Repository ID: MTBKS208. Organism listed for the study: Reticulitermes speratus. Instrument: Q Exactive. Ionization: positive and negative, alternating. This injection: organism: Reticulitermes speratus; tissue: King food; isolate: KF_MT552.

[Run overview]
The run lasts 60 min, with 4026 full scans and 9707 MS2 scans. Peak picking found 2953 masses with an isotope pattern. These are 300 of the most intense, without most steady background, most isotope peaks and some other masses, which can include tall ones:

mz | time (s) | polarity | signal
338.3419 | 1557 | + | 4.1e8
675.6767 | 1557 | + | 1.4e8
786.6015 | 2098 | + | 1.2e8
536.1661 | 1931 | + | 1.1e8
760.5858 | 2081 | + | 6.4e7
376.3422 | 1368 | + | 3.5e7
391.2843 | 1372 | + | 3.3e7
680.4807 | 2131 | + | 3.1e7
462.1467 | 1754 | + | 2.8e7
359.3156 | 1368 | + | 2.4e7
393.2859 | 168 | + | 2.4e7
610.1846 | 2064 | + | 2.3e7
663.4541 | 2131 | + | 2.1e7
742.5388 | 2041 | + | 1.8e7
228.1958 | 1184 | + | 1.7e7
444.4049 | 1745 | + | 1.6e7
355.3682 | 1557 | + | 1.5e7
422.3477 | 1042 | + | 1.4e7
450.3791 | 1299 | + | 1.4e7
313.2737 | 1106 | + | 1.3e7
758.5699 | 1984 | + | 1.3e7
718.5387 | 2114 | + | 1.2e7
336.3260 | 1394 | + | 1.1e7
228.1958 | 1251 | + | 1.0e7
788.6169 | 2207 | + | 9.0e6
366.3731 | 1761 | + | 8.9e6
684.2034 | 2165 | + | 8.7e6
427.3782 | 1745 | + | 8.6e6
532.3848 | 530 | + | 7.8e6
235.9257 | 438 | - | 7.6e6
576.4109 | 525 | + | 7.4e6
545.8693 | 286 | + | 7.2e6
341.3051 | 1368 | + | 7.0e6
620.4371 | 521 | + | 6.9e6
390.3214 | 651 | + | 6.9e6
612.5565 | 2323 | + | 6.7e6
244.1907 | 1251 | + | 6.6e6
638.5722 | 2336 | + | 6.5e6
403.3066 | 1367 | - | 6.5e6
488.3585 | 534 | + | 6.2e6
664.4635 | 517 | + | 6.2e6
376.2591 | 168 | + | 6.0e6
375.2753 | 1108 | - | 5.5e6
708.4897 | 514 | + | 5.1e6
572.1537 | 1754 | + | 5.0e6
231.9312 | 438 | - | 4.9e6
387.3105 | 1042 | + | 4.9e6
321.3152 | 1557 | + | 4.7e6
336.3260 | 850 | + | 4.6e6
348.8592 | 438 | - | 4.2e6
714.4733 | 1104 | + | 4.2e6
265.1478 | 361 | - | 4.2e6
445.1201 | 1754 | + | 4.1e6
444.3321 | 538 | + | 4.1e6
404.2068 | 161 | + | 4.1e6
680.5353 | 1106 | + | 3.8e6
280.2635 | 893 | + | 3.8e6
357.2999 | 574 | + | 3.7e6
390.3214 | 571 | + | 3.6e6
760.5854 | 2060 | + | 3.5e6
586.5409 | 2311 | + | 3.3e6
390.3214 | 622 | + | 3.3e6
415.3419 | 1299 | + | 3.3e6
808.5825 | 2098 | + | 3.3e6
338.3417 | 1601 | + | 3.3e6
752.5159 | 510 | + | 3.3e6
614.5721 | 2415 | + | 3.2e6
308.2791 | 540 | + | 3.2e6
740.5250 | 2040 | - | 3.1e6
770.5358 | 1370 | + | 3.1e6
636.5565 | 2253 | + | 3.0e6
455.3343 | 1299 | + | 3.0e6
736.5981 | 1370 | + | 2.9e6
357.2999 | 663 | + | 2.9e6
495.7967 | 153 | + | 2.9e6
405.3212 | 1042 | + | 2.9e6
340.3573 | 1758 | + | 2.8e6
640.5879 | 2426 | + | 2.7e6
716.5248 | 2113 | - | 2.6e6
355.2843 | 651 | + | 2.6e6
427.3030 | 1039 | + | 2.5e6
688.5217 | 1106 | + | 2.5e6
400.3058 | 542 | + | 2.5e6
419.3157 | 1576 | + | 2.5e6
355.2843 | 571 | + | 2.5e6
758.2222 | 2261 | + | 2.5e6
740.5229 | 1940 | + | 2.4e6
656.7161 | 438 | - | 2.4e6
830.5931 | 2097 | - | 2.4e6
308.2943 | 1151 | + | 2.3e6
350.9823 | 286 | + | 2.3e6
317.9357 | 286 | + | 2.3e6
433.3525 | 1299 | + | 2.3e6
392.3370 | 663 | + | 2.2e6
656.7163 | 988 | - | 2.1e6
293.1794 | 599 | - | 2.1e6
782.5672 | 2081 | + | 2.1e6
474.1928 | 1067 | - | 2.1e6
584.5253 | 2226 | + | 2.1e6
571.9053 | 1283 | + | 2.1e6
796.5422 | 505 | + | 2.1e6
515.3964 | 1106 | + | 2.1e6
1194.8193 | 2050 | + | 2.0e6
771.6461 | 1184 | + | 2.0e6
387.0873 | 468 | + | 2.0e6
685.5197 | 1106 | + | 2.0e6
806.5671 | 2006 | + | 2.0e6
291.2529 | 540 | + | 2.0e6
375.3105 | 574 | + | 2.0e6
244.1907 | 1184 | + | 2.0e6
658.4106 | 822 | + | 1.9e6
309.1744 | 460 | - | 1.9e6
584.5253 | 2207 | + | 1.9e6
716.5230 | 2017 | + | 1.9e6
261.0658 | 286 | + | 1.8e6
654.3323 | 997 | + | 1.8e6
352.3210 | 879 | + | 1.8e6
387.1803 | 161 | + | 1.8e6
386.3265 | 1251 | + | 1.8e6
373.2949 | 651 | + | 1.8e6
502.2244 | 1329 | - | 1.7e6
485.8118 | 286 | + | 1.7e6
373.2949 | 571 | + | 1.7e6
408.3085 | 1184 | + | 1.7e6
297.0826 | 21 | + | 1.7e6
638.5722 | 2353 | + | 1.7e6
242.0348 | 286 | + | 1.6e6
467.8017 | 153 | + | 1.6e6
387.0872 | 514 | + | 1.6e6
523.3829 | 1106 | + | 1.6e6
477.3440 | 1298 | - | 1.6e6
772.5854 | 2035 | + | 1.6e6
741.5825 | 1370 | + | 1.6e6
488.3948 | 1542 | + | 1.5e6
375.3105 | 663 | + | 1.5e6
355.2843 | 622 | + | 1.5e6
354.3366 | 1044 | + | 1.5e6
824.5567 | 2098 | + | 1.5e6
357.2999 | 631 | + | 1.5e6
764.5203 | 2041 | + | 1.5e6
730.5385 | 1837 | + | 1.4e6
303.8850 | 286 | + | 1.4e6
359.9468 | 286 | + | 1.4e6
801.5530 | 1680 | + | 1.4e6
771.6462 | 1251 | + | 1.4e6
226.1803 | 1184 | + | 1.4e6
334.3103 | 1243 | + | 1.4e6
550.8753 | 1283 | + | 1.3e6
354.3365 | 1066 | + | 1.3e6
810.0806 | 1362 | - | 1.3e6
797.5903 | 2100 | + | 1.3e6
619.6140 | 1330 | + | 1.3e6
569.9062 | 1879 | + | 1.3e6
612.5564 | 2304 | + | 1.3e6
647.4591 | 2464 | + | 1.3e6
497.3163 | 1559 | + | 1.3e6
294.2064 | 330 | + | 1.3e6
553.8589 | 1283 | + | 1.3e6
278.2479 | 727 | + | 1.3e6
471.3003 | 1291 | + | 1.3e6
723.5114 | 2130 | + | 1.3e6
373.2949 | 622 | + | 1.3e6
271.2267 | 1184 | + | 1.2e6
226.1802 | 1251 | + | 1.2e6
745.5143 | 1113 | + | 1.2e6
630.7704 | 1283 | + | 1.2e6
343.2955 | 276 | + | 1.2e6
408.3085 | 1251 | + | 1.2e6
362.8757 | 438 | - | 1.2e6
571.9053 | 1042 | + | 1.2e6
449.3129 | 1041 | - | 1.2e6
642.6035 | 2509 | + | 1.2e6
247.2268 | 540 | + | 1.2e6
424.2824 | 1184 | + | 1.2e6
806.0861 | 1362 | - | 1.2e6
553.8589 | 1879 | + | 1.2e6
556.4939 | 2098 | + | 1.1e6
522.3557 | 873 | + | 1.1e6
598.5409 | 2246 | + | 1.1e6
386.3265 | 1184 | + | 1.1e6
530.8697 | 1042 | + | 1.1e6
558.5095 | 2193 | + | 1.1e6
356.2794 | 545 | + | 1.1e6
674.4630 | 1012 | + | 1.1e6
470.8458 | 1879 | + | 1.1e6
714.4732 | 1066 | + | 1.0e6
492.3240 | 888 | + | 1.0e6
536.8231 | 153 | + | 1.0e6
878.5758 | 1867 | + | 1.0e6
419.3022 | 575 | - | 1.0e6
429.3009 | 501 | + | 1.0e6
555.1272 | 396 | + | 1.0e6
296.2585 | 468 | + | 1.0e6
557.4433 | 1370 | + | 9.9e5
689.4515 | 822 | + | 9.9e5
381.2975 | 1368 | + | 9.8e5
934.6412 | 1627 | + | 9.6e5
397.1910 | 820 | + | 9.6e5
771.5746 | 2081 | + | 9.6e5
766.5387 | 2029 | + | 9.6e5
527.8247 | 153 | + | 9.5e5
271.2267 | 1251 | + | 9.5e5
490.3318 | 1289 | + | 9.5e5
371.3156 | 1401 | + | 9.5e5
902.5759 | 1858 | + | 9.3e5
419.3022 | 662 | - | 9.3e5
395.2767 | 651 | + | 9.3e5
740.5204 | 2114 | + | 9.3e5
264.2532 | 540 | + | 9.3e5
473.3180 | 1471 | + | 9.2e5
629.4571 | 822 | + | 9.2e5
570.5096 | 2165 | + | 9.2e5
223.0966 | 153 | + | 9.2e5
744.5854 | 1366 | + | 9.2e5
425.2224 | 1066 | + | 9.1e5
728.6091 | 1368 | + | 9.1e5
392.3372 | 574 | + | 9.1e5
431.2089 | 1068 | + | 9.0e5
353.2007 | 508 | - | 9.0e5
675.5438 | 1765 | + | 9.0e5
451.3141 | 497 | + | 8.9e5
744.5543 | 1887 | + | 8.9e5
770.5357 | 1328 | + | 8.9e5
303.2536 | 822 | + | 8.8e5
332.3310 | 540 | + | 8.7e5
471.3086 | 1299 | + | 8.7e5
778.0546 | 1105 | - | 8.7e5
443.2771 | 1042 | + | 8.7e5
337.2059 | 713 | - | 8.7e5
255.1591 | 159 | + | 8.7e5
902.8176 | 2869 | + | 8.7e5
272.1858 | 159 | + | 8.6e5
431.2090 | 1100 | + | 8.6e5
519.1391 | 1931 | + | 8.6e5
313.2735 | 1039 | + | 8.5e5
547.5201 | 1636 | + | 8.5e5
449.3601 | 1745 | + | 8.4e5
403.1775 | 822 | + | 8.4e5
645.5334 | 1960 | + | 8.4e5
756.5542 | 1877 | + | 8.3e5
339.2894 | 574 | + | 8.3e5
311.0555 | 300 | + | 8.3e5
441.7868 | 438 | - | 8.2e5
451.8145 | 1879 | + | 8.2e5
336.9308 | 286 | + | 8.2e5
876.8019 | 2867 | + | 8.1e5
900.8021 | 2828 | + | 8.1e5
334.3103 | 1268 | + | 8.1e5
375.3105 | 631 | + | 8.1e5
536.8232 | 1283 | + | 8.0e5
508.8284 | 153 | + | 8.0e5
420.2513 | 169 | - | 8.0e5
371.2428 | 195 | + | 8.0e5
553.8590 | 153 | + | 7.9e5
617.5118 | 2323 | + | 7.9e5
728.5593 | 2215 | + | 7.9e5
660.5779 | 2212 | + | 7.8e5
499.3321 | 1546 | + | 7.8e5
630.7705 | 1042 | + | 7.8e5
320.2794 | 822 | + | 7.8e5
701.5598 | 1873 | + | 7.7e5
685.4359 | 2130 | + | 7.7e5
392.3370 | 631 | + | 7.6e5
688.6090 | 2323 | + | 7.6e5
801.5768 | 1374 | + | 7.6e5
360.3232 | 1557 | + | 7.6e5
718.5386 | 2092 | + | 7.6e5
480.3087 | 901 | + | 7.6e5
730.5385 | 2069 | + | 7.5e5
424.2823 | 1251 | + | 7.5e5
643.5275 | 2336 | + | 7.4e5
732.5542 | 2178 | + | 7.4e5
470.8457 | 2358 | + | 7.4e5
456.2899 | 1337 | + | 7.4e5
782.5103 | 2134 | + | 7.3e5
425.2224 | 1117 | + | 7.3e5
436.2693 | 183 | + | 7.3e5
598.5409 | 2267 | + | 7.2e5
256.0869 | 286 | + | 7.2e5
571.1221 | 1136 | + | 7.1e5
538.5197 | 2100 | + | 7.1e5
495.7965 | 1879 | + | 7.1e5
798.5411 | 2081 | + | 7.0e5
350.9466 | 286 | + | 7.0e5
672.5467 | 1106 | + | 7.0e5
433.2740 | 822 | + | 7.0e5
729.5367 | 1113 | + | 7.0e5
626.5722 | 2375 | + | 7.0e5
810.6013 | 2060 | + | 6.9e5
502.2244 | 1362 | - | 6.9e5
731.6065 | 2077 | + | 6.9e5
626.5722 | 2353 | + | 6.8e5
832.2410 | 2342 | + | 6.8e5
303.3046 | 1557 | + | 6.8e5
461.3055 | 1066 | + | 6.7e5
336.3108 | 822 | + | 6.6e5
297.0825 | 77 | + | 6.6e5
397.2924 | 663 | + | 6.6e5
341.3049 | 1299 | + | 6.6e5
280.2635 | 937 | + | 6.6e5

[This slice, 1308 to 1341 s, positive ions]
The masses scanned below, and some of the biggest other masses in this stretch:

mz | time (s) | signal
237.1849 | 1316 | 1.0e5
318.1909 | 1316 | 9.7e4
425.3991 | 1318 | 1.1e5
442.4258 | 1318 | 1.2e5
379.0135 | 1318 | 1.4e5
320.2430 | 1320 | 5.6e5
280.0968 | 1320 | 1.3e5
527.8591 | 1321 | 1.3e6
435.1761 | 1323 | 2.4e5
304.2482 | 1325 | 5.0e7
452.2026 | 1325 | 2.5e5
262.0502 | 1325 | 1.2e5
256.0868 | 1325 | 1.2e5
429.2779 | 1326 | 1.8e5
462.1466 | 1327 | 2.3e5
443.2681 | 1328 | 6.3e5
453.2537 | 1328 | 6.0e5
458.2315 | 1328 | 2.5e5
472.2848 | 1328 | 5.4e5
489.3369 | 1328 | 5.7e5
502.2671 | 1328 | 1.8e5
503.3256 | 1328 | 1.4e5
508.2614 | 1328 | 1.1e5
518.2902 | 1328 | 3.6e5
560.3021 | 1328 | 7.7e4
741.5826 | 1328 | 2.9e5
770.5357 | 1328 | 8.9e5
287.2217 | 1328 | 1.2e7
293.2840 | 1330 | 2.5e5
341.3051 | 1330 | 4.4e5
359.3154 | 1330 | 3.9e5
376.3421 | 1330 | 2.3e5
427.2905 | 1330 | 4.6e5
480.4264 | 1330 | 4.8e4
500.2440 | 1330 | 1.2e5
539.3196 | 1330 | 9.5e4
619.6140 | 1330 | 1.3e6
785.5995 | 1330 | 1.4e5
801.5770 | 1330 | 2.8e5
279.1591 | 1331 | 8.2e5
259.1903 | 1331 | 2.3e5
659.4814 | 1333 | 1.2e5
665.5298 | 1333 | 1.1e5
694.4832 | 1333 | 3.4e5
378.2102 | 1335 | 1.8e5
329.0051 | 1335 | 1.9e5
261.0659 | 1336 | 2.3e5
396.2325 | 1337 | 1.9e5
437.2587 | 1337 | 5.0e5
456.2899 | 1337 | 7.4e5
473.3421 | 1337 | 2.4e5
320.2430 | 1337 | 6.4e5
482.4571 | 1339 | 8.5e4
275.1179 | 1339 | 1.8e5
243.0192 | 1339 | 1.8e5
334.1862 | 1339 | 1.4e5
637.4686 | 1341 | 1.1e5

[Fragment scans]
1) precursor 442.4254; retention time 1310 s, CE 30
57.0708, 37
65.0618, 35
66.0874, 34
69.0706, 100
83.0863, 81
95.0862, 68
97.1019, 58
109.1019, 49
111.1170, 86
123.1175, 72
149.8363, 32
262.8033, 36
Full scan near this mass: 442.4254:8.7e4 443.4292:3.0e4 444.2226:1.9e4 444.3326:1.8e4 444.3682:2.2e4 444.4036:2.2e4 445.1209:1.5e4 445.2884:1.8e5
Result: Tentative composition C27H56NO3+. Confidence 0.78.
Ranked candidates for C27H52O3 [M+NH4]+:
- 13-hydroxytridecyl (Z)-tetradec-9-enoate, CCCCC=CCCCCCCCC(=O)OCCCCCCCCCCCCCO: 0.10
- something else: 0.90
Annotated peaks:
- m/z 57.0708 C4H9+
- m/z 69.0706 C5H9+
- m/z 83.0863 C6H11+
- m/z 95.0862 C7H11+
- m/z 97.1019 C7H13+
- m/z 109.1019 C8H13+
- m/z 111.1170 C8H15+
- m/z 123.1175 C9H15+

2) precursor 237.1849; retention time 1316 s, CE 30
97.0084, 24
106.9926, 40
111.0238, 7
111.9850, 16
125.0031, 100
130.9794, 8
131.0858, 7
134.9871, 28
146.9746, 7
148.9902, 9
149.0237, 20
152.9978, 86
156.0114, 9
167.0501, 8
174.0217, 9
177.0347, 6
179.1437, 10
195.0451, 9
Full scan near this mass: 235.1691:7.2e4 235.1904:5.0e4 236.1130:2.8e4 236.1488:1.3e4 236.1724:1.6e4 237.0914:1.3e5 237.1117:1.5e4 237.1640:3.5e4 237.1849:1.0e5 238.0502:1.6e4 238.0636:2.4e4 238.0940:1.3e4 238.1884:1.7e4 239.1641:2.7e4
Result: Tentative composition C15H25O2+. This spectrum alone may not be enough to confirm it. Some main peaks are unassigned, so the spectrum may be mixed. The spectrum may be mixed.

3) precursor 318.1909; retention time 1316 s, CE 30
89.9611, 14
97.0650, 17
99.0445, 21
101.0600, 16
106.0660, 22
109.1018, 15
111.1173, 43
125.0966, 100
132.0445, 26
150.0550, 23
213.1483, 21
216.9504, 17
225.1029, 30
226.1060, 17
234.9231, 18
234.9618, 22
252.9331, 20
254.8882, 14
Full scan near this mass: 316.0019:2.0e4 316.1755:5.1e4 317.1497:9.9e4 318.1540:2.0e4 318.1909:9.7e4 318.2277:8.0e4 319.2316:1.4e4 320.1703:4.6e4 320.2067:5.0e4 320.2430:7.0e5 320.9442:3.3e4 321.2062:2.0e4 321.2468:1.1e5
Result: Tentative composition C15H28NO6+. Confidence 0.78. The spectrum may be mixed.
Annotated peaks:
- m/z 97.0650 C6H9O+
- m/z 99.0445 C5H7O2+
- m/z 101.0600 C5H9O2+
- m/z 109.1018 C8H13+
- m/z 111.1173 C8H15+
- m/z 125.0966 C8H13O+
- m/z 150.0550 C8H8NO2+
- m/z 213.1483 C12H21O3+

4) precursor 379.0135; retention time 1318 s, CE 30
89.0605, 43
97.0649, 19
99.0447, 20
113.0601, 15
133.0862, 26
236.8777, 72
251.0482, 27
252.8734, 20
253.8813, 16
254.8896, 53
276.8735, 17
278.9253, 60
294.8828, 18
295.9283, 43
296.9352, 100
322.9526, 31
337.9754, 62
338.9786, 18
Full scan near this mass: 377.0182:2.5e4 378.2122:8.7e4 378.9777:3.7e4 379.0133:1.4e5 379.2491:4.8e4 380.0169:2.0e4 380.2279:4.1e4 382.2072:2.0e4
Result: Likely inorganic or metal-containing ion. Confidence 0.80.

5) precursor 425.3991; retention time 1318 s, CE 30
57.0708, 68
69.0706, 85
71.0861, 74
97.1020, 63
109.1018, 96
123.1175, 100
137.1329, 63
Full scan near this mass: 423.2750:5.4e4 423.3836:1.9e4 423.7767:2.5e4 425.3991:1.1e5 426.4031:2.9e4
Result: The ion is C27H53O3+. Confidence 0.98.
Annotated peaks:
- m/z 57.0708 C4H9+
- m/z 69.0706 C5H9+
- m/z 71.0861 C5H11+
- m/z 97.1020 C7H13+
- m/z 109.1018 C8H13+
- m/z 123.1175 C9H15+
- m/z 137.1329 C10H17+

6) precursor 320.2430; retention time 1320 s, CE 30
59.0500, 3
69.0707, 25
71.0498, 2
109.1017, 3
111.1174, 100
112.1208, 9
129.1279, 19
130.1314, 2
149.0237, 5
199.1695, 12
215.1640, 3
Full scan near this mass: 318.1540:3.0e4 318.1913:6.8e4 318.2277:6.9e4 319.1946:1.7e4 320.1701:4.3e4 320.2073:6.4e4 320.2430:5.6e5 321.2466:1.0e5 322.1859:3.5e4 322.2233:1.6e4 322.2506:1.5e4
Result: C16H34NO5+; most likely C16H30O5 as [M+NH4]+. No structure assigned. Confidence 0.96.
Annotated peaks:
- m/z 69.0707 C5H9+
- m/z 111.1174 C8H15+
- m/z 129.1279 C8H17O+
- m/z 199.1695 C12H23O2+

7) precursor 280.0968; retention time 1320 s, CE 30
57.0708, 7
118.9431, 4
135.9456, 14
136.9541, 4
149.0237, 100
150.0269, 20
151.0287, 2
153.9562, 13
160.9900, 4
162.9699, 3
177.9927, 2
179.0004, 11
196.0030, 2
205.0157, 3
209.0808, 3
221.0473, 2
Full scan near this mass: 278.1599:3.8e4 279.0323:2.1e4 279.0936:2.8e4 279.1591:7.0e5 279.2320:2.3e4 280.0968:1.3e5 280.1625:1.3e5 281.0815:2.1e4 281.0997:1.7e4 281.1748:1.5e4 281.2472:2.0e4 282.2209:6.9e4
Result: Tentative formulas, best first: C17H14NO3+ 0.40.

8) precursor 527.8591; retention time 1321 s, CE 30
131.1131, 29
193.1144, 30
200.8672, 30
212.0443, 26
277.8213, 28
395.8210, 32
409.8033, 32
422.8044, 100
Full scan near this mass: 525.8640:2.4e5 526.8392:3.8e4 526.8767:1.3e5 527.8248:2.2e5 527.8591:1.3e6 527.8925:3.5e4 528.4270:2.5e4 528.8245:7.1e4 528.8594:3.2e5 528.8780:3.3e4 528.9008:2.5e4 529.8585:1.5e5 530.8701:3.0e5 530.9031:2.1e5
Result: Likely inorganic or metal-containing ion. Confidence 0.65.

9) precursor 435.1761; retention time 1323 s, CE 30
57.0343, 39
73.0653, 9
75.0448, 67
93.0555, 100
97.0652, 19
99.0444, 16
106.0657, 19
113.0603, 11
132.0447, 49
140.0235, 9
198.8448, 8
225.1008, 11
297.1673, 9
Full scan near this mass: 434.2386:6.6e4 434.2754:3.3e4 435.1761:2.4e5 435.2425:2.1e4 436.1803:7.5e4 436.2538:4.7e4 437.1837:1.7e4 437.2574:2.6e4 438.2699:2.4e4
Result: Tentative composition C21H27N2O8+. Confidence 0.63.
Ranked candidates for C21H26N2O8 [M+H]+:
- O=C(Nc1ccc(Cc2ccc(NC(=O)OCC(O)CO)cc2)cc1)OCC(O)CO (in silico): 0.18
- something else: 0.82
Annotated peaks:
- m/z 57.0343 C3H5O+
- m/z 73.0653 C4H9O+
- m/z 75.0448 C3H7O2+
- m/z 93.0555 C3H9O3+
- m/z 97.0652 C6H9O+
- m/z 99.0444 C5H7O2+
- m/z 106.0657 C7H8N+
- m/z 113.0603 C6H9O2+
- m/z 132.0447 C8H6NO+
- m/z 225.1008 C11H15NO4+•

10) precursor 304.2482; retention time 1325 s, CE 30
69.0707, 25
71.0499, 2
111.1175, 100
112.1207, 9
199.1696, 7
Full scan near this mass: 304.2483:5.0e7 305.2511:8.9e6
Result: Likely 2,2,4-Trimethyl-1,3-pentadienol diisobutyrate, CC(C)C(=O)OCC(C)(C)C(OC(=O)C(C)C)C(C)C (C16H30O4, [M+NH4]+). Confidence 0.87. Likely class: Carboxylic acids and derivatives.
Ranked candidates for C16H30O4 [M+NH4]+:
- 2,2,4-Trimethyl-1,3-pentadienol diisobutyrate, CC(C)C(=O)OCC(C)(C)C(OC(=O)C(C)C)C(C)C: 0.87
- (3-butanoyloxy-2,2,4-trimethylpentyl) butanoate, CCCC(=O)OCC(C)(C)C(OC(=O)CCC)C(C)C: 0.04
- something else: 0.09
Annotated peaks:
- m/z 69.0707 C5H9+
- m/z 111.1175 C8H15+
- m/z 199.1696 C12H23O2+

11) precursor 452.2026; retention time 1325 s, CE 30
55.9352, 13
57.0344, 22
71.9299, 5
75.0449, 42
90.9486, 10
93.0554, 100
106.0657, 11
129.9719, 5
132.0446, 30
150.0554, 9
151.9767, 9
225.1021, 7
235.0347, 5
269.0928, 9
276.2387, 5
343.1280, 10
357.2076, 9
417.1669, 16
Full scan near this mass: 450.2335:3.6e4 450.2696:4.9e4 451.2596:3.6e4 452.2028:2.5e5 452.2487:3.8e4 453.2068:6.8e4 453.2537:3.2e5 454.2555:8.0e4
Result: C21H30N3O8+; most likely C21H26N2O8 as [M+NH4]+. No structure assigned. Confidence 0.92. Likely class: Benzene and substituted derivatives.
Ranked candidates for C21H26N2O8 [M+NH4]+:
- O=C(Nc1ccc(Cc2ccc(NC(=O)OCC(O)CO)cc2)cc1)OCC(O)CO (in silico): 0.21
- O=C(Nc1ccc(Cc2ccc(NC(=O)OC(CO)CO)cc2)cc1)OC(CO)CO: 0.06
- something else: 0.73
Annotated peaks:
- m/z 57.0344 C3H5O+
- m/z 75.0449 C3H7O2+
- m/z 93.0554 C3H9O3+
- m/z 106.0657 C7H8N+
- m/z 132.0446 C8H6NO+
- m/z 150.0554 C8H8NO2+
- m/z 225.1021 C14H13N2O+
- m/z 235.0347 C10H7N2O5+
- m/z 343.1280 C15H21NO8+•
- m/z 417.1669 C21H25N2O7+ loss of H2O + NH3

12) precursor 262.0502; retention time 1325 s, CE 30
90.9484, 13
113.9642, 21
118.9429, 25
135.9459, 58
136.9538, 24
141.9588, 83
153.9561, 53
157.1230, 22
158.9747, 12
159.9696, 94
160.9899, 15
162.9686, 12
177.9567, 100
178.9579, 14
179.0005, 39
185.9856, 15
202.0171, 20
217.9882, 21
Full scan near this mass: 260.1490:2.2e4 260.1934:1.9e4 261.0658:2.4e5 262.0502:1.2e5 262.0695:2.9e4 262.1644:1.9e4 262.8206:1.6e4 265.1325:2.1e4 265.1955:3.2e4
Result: Likely inorganic or metal-containing ion. Confidence 0.80.

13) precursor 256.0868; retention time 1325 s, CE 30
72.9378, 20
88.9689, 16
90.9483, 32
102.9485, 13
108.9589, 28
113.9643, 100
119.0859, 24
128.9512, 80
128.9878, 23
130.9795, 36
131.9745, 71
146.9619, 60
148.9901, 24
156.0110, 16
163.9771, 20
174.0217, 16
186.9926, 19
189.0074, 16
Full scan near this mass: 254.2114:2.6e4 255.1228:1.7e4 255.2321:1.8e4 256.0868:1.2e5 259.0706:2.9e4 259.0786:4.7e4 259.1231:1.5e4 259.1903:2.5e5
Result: Reads as iron adduct ion (FeC10H20N2O2+). Confidence 0.95.

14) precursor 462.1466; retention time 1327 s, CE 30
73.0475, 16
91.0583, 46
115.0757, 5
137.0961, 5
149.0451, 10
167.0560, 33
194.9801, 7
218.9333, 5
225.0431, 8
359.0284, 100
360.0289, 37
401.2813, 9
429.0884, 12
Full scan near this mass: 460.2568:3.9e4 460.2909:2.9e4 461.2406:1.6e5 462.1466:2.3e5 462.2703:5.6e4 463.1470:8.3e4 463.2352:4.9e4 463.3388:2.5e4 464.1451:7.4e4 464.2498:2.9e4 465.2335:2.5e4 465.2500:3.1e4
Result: Likely siloxane background ion. Confidence 0.95.

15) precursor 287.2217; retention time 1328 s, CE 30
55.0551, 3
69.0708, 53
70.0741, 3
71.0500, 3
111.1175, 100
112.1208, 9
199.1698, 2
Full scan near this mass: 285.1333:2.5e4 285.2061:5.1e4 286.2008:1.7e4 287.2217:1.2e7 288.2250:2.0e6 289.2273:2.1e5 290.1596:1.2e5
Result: [M+H]+ of C16H30O4: 2,2,4-Trimethyl-1,3-pentadienol diisobutyrate, CC(C)C(=O)OCC(C)(C)C(OC(=O)C(C)C)C(C)C. Confidence 0.93. Likely class: Carboxylic acids and derivatives.
Ranked candidates for C16H30O4 [M+H]+:
- 2,2,4-Trimethyl-1,3-pentadienol diisobutyrate, CC(C)C(=O)OCC(C)(C)C(OC(=O)C(C)C)C(C)C: 0.93
- something else: 0.07
Annotated peaks:
- m/z 69.0708 C5H9+
- m/z 111.1175 C8H15+

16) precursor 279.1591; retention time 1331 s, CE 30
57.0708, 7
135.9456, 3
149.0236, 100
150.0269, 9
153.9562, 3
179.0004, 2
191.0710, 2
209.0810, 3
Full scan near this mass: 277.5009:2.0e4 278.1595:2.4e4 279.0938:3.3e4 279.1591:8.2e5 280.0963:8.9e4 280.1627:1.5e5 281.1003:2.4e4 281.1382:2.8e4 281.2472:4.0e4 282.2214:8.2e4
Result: Tentatively Dibutyl phthalate, CCCCOC(=O)c1ccccc1C(=O)OCCCC or a related isomer (C16H22O4, [M+H]+). Confidence 0.55. Likely class: Benzene and substituted derivatives.
Annotated peaks:
- m/z 57.0708 C4H9+
- m/z 149.0236 C8H5O3+

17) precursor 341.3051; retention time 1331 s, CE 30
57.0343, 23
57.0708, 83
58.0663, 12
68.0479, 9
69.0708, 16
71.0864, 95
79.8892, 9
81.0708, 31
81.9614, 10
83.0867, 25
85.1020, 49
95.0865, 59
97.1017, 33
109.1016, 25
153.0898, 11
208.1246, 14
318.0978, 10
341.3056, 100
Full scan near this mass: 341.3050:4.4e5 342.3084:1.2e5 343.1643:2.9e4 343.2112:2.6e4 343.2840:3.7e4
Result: Probably MG 18:0, C21H42O4, as [M+H-H2O]+. Confidence 0.89.
Annotated peaks:
- m/z 57.0343 C3H5O+
- m/z 57.0708 C4H9+
- m/z 69.0708 C5H9+
- m/z 71.0864 C5H11+
- m/z 81.0708 C6H9+
- m/z 83.0867 C6H11+
- m/z 85.1020 C6H13+
- m/z 95.0865 C7H11+
- m/z 97.1017 C7H13+
- m/z 109.1016 C8H13+
- m/z 341.3056 C21H41O3+ precursor

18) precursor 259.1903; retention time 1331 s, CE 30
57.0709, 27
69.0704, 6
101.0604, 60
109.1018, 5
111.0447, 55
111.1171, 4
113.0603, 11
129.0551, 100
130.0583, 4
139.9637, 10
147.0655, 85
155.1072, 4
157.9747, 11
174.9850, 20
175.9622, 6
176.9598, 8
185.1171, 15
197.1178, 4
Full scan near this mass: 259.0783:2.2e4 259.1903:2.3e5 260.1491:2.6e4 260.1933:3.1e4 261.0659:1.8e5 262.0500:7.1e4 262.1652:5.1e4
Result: C14H27O4+; most likely C14H26O4 as [M+H]+. No structure assigned. Confidence 0.99. Likely class: Fatty Acyls.
Ranked candidates for C14H26O4 [M+H]+:
- Diisobutyl adipate, CC(C)COC(=O)CCCCC(=O)OCC(C)C: 0.49
- dibutyladipate, CCCCOC(=O)CCCCC(=O)OCCCC: 0.13
- something else: 0.38
Annotated peaks:
- m/z 57.0709 C4H9+
- m/z 69.0704 C5H9+
- m/z 101.0604 C5H9O2+
- m/z 109.1018 C8H13+
- m/z 111.0447 C6H7O2+
- m/z 111.1171 C8H15+
- m/z 113.0603 C6H9O2+
- m/z 129.0551 C6H9O3+
- m/z 147.0655 C6H11O4+
- m/z 155.1072 C9H15O2+
- m/z 185.1171 C10H17O3+ loss of C4H10O
- m/z 197.1178 C11H17O3+

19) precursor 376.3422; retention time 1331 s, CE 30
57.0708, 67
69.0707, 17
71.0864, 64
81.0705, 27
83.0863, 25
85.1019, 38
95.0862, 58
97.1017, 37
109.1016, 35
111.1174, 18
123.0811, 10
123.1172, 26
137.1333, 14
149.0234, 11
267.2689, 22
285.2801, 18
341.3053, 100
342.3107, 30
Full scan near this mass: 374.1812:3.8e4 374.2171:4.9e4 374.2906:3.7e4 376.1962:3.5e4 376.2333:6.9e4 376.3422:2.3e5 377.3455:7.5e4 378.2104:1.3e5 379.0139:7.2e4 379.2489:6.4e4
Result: Appears at about the same time as scan 17, and the two masses fit one molecule, C21H42O4, as [M+H-H2O]+ there and [M+NH4]+ here. Lipid MG 18:0 (C21H42O4, [M+NH4]+); chains and positions are not fixed. Confidence 0.95.
Annotated peaks:
- m/z 57.0708 C4H9+
- m/z 69.0707 C5H9+
- m/z 71.0864 C5H11+
- m/z 81.0705 C6H9+
- m/z 83.0863 C6H11+
- m/z 85.1019 C6H13+
- m/z 95.0862 C7H11+
- m/z 97.1017 C7H13+
- m/z 109.1016 C8H13+
- m/z 111.1174 C8H15+
- m/z 123.0811 C8H11O+
- m/z 123.1172 C9H15+
- m/z 137.1333 C10H17+
- m/z 267.2689 C18H35O+
- m/z 285.2801 C18H37O2+ loss of C3H9NO2
- m/z 341.3053 C21H41O3+ loss of H2O + NH3

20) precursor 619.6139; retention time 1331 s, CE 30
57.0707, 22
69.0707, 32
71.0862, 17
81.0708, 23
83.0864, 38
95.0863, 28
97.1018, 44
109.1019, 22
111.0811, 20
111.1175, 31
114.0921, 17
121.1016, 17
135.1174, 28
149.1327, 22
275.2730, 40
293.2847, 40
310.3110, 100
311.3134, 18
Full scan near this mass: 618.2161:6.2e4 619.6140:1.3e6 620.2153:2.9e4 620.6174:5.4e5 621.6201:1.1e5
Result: Tentative composition C40H79N2O2+. Confidence 0.80. Likely class: Fatty Acyls.
Annotated peaks:
- m/z 57.0707 C4H9+
- m/z 69.0707 C5H9+
- m/z 71.0862 C5H11+
- m/z 81.0708 C6H9+
- m/z 83.0864 C6H11+
- m/z 95.0863 C7H11+
- m/z 97.1018 C7H13+
- m/z 109.1019 C8H13+
- m/z 111.0811 C7H11O+
- m/z 111.1175 C8H15+
- m/z 114.0921 C6H12NO+
- m/z 121.1016 C9H13+
- m/z 135.1174 C10H15+
- m/z 149.1327 C11H17+
- m/z 293.2847 C20H37O+
- m/z 310.3110 C20H40NO+

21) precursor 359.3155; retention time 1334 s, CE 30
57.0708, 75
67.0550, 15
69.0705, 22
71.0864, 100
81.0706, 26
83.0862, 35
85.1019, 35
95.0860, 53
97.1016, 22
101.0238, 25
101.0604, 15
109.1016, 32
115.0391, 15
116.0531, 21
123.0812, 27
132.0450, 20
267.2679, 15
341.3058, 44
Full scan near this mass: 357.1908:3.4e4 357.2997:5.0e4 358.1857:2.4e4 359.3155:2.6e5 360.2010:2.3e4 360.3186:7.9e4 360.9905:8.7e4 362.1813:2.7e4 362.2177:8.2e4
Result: Comes out with scan 17, and together they fit one molecule, C21H42O4, as [M+H-H2O]+ there and [M+H]+ here. So this ion is probably C21H43O4+.
Annotated peaks:
- m/z 57.0708 C4H9+
- m/z 67.0550 C5H7+
- m/z 69.0705 C5H9+
- m/z 71.0864 C5H11+
- m/z 81.0706 C6H9+
- m/z 83.0862 C6H11+
- m/z 85.1019 C6H13+
- m/z 95.0860 C7H11+
- m/z 97.1016 C7H13+
- m/z 101.0238 C4H5O3+
- m/z 101.0604 C5H9O2+
- m/z 109.1016 C8H13+
- m/z 115.0391 C5H7O3+
- m/z 123.0812 C8H11O+
- m/z 341.3058 C21H41O3+ loss of H2O

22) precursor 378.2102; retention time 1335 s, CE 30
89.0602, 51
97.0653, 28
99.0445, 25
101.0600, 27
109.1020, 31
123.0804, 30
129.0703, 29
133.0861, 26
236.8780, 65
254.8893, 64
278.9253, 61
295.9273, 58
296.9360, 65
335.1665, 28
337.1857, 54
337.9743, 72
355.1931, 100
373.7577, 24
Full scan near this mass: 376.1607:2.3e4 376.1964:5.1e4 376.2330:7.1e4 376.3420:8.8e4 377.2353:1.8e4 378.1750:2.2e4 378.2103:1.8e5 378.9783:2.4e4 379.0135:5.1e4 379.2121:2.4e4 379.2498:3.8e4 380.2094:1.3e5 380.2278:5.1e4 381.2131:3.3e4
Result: No confident match or formula.

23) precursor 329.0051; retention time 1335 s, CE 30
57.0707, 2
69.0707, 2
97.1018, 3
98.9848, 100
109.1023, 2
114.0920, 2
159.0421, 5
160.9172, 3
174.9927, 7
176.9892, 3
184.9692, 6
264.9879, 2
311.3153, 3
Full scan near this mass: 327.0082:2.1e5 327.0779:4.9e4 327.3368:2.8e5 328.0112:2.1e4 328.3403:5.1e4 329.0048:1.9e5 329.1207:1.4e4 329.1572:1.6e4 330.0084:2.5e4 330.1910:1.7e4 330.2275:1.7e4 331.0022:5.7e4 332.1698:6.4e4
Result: Likely inorganic or metal-containing ion. This scan alone may not settle the call. Confidence 0.78.

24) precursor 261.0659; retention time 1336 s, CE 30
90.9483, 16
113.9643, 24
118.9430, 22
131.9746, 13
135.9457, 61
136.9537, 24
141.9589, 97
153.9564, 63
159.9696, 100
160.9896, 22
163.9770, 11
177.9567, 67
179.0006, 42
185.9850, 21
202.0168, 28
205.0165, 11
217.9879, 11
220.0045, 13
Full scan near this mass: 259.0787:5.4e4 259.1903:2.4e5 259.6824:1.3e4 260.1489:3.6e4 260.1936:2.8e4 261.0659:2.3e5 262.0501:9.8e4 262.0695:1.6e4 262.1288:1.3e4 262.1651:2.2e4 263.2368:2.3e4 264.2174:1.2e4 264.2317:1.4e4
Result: Reads as iron adduct ion (FeC9H19NO4+). Confidence 0.83.

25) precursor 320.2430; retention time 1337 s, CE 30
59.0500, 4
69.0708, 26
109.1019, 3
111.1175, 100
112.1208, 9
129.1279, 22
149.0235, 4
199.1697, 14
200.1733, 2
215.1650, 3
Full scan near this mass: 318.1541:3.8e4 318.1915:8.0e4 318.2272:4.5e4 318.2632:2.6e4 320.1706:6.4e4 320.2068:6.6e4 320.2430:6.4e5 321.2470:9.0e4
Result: C16H34NO5+; most likely C16H30O5 as [M+NH4]+. No structure assigned. Confidence 0.95.
Annotated peaks:
- m/z 69.0708 C5H9+
- m/z 111.1175 C8H15+
- m/z 129.1279 C8H17O+
- m/z 199.1697 C12H23O2+

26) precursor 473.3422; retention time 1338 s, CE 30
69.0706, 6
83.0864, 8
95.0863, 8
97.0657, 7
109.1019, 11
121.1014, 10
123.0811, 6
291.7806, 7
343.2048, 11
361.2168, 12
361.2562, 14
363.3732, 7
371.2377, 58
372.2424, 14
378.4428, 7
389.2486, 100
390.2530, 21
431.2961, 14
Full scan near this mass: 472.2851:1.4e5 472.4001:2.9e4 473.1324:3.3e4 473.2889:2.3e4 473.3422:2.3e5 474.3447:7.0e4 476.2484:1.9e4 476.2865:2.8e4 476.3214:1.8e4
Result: Losses from the precursor: C3H6 to 431.2961. Tentative formulas, best first: C33H45O2+ 0.50.

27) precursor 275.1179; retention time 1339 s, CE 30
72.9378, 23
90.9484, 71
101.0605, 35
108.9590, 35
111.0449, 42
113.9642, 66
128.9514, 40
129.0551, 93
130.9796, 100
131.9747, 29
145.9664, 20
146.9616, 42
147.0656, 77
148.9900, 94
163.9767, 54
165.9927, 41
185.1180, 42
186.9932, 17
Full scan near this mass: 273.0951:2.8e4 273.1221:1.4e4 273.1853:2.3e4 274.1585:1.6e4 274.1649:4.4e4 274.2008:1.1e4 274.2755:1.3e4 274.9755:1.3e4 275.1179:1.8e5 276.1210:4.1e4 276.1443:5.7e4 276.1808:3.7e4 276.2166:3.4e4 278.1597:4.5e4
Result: Reads as iron adduct ion (FeC11H25NO3+). Confidence 0.91.

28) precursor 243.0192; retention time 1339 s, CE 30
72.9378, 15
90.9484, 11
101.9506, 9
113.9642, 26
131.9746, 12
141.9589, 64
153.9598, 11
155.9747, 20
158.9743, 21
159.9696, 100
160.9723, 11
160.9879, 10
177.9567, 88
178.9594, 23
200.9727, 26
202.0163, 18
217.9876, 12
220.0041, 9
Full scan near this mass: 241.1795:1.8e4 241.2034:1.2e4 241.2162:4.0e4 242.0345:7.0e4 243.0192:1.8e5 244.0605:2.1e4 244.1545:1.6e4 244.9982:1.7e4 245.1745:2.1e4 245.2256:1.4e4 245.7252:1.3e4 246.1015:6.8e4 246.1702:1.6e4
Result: Likely inorganic or metal-containing ion. Confidence 0.80.

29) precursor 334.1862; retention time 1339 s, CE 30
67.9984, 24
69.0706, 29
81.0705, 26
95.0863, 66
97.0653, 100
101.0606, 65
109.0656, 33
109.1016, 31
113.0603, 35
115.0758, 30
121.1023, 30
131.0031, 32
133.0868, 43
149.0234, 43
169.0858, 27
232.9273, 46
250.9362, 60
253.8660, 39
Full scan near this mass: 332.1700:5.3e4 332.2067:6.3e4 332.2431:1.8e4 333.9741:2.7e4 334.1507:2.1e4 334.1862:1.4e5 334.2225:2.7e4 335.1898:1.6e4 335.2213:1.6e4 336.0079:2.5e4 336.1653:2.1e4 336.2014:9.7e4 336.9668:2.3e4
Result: No annotation.

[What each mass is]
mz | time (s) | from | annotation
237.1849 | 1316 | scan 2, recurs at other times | tentatively C15H25O2+ (the spectrum may be mixed) (perhaps background, or a peak's tail)
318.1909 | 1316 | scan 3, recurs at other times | tentatively C15H28NO6+ (the spectrum may be mixed) (perhaps background, or a peak's tail)
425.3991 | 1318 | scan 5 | C27H53O3+
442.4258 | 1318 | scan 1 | tentatively C27H56NO3+
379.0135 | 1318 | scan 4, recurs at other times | probably an inorganic or metal-containing ion (perhaps background, or a peak's tail)
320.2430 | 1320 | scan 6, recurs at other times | probably C16H30O5 [M+NH4]+ (perhaps background, or a peak's tail)
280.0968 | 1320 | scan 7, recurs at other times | no label (perhaps background, or a peak's tail)
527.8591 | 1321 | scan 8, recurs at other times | probably an inorganic or metal-containing ion (perhaps background, or a peak's tail)
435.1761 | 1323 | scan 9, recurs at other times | tentatively C21H27N2O8+ (perhaps background, or a peak's tail)
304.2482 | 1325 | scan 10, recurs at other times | likely 2,2,4-Trimethyl-1,3-pentadienol diisobutyrate, C16H30O4 [M+NH4]+, usually a lab contaminant (perhaps background, or a peak's tail)
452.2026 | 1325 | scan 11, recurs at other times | probably C21H26N2O8 [M+NH4]+ (perhaps background, or a peak's tail)
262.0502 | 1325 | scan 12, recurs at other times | probably an inorganic or metal-containing ion (perhaps background, or a peak's tail)
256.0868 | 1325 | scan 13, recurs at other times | probably an iron adduct ion (perhaps background, or a peak's tail)
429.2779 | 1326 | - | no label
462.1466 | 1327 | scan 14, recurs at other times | probably a siloxane background ion (perhaps background, or a peak's tail)
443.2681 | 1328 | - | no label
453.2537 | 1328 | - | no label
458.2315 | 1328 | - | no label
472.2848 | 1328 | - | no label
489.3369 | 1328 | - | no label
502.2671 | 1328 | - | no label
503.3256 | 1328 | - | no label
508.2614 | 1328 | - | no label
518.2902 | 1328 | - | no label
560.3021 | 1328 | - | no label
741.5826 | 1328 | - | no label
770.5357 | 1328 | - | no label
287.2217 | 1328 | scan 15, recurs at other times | 2,2,4-Trimethyl-1,3-pentadienol diisobutyrate, C16H30O4 [M+H]+, usually a lab contaminant (perhaps background, or a peak's tail)
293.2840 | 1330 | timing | probably an in-source fragment of the molecule that gives 619.6140 (tentatively C40H79N2O2+)
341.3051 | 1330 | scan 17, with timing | probably [M+H-H2O]+ of the molecule that gives 376.3421 (MG 18:0)
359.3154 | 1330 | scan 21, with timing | probably [M+H]+ of the molecule that gives 376.3421 (MG 18:0)
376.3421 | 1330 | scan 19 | MG 18:0, C21H42O4 [M+NH4]+
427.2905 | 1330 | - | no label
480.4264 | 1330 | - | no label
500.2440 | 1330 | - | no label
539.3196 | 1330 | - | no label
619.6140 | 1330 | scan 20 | tentatively C40H79N2O2+
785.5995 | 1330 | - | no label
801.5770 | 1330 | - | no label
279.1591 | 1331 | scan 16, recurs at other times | tentatively Dibutyl phthalate or an isomer, C16H22O4 [M+H]+, usually a lab contaminant (perhaps background, or a peak's tail)
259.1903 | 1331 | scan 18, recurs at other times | probably C14H26O4 [M+H]+ (perhaps background, or a peak's tail)
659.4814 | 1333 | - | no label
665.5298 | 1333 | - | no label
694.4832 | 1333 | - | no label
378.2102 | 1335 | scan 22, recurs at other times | no label (perhaps background, or a peak's tail)
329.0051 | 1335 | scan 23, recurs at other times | probably an inorganic or metal-containing ion (perhaps background, or a peak's tail)
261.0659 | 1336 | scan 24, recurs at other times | probably an iron adduct ion (perhaps background, or a peak's tail)
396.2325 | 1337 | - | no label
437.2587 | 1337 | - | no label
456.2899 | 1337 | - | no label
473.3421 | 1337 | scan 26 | no label
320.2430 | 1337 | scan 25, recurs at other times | probably C16H30O5 [M+NH4]+ (perhaps background, or a peak's tail)
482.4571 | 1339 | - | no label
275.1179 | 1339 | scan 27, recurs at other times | probably an iron adduct ion (perhaps background, or a peak's tail)
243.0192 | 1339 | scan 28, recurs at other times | probably an inorganic or metal-containing ion (perhaps background, or a peak's tail)
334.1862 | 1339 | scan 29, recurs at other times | no label (perhaps background, or a peak's tail)
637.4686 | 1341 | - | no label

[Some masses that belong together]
- At 1330 s, 3 masses probably come from one molecule, MG 18:0 (C21H42O4): 376.3421 [M+NH4]+, 359.3154 [M+H]+ and 341.3051 [M+H-H2O]+.